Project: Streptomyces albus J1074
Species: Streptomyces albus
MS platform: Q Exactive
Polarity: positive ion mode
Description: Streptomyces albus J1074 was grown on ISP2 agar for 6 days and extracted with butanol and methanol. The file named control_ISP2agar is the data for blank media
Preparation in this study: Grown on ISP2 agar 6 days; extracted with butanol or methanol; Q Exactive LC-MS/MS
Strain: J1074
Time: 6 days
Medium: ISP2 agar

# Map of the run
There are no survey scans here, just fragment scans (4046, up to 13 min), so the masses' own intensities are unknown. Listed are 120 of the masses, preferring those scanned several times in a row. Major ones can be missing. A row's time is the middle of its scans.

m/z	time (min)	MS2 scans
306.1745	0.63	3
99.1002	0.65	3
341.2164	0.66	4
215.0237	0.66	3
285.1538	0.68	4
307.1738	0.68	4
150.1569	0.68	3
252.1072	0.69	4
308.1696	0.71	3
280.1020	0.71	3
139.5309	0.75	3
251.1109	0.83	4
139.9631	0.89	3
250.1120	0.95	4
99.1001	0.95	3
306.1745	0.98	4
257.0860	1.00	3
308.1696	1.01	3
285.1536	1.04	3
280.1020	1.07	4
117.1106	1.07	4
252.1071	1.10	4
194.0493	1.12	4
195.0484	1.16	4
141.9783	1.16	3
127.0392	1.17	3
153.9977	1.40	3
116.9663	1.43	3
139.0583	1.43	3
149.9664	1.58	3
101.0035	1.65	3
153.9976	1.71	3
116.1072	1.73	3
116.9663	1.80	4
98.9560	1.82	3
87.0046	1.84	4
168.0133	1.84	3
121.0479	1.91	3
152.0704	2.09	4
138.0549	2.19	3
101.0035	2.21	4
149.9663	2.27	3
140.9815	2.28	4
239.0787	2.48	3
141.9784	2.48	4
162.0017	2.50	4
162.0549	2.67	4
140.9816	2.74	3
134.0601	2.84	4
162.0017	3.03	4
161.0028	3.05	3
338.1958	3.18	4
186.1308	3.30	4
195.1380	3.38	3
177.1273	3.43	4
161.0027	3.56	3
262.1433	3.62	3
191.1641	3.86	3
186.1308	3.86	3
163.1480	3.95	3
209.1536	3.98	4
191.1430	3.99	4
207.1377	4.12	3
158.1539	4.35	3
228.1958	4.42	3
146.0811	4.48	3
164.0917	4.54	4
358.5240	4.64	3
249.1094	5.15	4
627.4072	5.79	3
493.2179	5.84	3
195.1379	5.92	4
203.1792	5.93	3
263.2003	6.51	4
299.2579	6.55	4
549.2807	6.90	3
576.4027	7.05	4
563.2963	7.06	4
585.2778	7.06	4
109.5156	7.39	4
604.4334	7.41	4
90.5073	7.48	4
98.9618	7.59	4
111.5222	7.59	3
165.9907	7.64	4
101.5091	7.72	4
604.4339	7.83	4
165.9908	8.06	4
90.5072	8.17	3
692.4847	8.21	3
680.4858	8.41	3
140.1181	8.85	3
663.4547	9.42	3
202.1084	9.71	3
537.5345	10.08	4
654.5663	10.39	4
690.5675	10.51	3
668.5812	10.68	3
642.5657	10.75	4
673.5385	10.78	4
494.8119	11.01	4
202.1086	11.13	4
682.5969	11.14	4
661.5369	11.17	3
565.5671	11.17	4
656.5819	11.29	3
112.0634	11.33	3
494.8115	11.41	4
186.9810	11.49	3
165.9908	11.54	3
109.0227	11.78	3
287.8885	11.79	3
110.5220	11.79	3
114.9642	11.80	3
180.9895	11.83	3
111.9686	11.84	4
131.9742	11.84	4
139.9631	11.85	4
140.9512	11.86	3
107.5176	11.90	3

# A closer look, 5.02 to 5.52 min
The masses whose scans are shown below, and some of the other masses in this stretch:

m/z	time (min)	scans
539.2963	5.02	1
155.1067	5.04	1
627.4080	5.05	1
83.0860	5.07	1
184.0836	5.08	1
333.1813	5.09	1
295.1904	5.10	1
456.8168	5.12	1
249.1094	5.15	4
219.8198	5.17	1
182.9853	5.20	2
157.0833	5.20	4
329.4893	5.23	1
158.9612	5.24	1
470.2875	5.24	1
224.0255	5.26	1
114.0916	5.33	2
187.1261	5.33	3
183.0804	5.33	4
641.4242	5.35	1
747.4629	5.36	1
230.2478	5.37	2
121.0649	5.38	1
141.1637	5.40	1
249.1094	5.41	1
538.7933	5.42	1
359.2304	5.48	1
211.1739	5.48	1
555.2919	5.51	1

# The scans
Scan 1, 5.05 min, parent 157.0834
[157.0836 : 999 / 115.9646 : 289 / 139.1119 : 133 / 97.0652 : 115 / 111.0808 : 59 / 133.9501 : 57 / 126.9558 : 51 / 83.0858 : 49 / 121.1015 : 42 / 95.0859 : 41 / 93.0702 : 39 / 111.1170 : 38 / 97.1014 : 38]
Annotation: No confident formula. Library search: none.

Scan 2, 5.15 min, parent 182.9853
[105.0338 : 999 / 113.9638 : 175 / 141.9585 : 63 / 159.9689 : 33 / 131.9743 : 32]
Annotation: Reads as inorganic or metal-containing ion. Confidence 0.80.

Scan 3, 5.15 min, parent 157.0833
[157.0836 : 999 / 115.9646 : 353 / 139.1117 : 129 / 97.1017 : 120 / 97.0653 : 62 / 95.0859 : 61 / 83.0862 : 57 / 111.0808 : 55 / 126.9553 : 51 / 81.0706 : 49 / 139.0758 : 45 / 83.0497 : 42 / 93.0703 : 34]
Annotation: Fragments with one fitting formula: 83.0497 C5H7O+. No confident formula. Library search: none.

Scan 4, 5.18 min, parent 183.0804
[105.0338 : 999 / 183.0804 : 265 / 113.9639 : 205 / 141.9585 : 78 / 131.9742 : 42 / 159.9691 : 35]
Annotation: Tentatively Benzophenone, O=C(c1ccccc1)c1ccccc1 or a related isomer (C13H10O, [M+H]+). Confidence 0.67. Likely class: Benzene and substituted derivatives.
Possible structures for C13H10O [M+H]+ (probability): Benzophenone, O=C(c1ccccc1)c1ccccc1 (0.47) | none of these (0.53)
Peak assignments: 183.0804: precursor | 105.0338: C7H5O+

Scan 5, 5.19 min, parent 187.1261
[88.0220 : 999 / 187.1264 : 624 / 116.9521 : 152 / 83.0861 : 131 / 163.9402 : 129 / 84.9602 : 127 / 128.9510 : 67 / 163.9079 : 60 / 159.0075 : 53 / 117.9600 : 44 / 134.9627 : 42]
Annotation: Tentatively 3-cyclohexyl-1,1-dimethylthiourea, CN(C)C(=S)NC1CCCCC1 or a related isomer (C9H18N2S, [M+H]+). Confidence 0.51.
Possible structures for C9H18N2S [M+H]+ (probability): 3-cyclohexyl-1,1-dimethylthiourea, CN(C)C(=S)NC1CCCCC1 (0.39) | none of these (0.61)
Peak assignments: 187.1264: precursor | 88.0220: C3H6NS+ | 83.0861: C6H11+

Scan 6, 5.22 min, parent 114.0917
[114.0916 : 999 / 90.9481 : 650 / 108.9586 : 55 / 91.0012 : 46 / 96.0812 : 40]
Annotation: Best ion formula, uncertain: C6H12NO+. A better scan would help confirm this.

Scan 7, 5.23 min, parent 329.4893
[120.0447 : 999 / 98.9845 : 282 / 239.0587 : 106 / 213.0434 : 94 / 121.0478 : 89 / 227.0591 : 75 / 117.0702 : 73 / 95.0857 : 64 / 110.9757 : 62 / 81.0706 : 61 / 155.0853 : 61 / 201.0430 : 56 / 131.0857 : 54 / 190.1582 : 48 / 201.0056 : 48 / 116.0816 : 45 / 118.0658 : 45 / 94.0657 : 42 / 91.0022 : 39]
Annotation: Fragments with one fitting formula: 117.0702 C9H9+, 95.0857 C7H11+, 81.0706 C6H9+. No confident formula. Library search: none.

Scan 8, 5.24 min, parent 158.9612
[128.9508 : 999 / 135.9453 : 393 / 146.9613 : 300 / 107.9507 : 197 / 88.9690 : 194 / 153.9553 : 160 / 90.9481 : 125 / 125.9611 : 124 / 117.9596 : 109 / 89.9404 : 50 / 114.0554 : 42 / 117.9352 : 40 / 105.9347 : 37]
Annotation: Reads as inorganic or metal-containing ion. Confidence 0.80.

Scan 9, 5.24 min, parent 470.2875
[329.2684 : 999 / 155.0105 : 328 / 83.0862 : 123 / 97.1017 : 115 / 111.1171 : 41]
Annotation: Ion formula C21H45NO8P+; adduct and structure open. Confidence 0.99. Likely class: Glycerophospholipids.
Peak assignments: 329.2684: C19H37O4+ | 155.0105: C3H8O5P+ | 111.1171: C8H15+ | 97.1017: C7H13+ | 83.0862: C6H11+

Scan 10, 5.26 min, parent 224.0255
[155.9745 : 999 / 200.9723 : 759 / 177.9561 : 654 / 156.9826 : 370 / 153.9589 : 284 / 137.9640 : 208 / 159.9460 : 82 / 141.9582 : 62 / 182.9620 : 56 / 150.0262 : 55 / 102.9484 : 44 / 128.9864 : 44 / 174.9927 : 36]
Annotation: Reads as inorganic or metal-containing ion. Confidence 0.65.

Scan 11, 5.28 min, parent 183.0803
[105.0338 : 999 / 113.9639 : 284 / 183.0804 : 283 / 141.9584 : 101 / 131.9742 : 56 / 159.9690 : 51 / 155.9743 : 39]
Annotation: Benzophenone, O=C(c1ccccc1)c1ccccc1; C13H10O, [M+H]+. No standard was run. Confidence 0.93. Likely class: Benzene and substituted derivatives.
Possible structures for C13H10O [M+H]+ (probability): Benzophenone, O=C(c1ccccc1)c1ccccc1 (0.93) | none of these (0.07)
Peak assignments: 183.0804: precursor | 105.0338: C7H5O+ benzoyl

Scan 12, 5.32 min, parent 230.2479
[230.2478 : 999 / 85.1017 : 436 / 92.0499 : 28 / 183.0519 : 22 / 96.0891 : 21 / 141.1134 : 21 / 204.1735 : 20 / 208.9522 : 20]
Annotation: Ion formula C14H32NO+; adduct and structure open. Confidence 1.00.
Peak assignments: 230.2478: precursor | 85.1017: C6H13+

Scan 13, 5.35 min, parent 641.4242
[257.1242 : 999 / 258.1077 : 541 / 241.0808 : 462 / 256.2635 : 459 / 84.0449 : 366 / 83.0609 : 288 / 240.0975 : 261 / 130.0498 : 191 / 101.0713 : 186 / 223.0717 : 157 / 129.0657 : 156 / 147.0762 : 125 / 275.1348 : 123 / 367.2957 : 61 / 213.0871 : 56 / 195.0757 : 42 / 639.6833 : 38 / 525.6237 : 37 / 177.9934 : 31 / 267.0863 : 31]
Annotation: Fragments with one fitting formula: 147.0762 C5H11N2O3+, 130.0498 C5H8NO3+, 129.0657 C5H9N2O2+, 101.0713 C4H9N2O+, 84.0449 C4H6NO+, 83.0609 C4H7N2+. No confident formula. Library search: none.

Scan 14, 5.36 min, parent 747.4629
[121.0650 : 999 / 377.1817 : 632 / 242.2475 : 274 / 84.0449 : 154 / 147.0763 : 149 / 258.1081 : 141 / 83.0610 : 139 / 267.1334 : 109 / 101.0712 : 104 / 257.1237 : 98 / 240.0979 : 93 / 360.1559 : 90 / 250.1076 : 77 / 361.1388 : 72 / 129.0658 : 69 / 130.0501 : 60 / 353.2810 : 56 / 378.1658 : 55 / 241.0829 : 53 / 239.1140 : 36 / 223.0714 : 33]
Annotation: Fragments with one fitting formula: 147.0763 C5H11N2O3+, 130.0501 C5H8NO3+, 129.0658 C5H9N2O2+, 121.0650 C8H9O+, 101.0712 C4H9N2O+, 84.0449 C4H6NO+, 83.0610 C4H7N2+. No confident formula. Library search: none.

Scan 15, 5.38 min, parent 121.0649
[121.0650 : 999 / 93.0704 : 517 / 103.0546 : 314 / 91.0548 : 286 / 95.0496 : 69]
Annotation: Ion formula C8H9O+; adduct and structure open. Confidence 1.00.
Peak assignments: 121.0650: precursor | 103.0546: C8H7+ | 95.0496: C6H7O+ | 93.0704: C7H9+ | 91.0548: C7H7+

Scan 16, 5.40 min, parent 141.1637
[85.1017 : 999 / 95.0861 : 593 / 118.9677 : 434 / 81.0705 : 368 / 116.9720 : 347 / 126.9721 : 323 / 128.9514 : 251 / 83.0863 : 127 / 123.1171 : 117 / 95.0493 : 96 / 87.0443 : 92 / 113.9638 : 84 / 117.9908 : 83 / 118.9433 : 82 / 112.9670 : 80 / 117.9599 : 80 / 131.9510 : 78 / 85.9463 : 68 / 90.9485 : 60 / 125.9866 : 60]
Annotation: Ion formula C10H21+; adduct and structure open.

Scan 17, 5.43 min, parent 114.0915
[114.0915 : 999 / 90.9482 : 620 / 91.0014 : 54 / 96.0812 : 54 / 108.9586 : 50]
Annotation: Best ion formula, uncertain: C6H12NO+. A better scan would help confirm this.

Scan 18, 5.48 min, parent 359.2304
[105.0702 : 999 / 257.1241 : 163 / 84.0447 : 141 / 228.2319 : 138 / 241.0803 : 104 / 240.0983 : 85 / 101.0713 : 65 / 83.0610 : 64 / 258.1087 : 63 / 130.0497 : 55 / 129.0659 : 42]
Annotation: Fragments with one fitting formula: 130.0497 C5H8NO3+, 105.0702 C8H9+, 101.0713 C4H9N2O+, 84.0447 C4H6NO+, 83.0610 C4H7N2+. No confident formula. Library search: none.

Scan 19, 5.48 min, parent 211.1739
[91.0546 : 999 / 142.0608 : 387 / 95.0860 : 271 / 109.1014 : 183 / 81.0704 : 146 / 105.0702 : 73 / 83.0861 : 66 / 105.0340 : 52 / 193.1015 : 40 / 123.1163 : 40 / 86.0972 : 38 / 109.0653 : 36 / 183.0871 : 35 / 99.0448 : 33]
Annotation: No confident formula. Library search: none.

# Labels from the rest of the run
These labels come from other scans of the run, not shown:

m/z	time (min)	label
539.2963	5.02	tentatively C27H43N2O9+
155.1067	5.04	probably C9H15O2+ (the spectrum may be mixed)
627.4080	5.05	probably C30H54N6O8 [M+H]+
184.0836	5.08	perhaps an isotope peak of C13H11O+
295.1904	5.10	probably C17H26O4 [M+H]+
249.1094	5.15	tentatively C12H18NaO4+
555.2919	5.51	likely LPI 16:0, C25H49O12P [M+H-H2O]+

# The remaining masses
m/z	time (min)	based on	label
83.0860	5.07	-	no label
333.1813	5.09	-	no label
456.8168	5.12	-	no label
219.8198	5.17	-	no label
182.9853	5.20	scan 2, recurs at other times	probably an inorganic or metal-containing ion (perhaps background, or a peak's tail)
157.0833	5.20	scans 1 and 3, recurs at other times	no label (perhaps background, or a peak's tail)
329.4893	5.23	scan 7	no label
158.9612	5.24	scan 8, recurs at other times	probably an inorganic or metal-containing ion (perhaps background, or a peak's tail)
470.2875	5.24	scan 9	C21H45NO8P+
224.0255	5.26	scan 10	probably an inorganic or metal-containing ion
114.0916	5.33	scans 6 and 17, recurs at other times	tentatively C6H12NO+ (perhaps background, or a peak's tail)
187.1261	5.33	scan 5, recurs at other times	tentatively 3-cyclohexyl-1,1-dimethylthiourea or an isomer, C9H18N2S [M+H]+ (perhaps background, or a peak's tail)
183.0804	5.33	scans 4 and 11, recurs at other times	Benzophenone, C13H10O [M+H]+, usually a lab contaminant (perhaps background, or a peak's tail)
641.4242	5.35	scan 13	no label
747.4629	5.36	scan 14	no label
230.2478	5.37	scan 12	C14H32NO+
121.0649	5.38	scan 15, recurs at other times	C8H9O+ (perhaps background, or a peak's tail)
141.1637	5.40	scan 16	probably C10H21+
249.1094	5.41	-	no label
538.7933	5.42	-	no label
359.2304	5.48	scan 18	no label
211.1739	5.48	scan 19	no label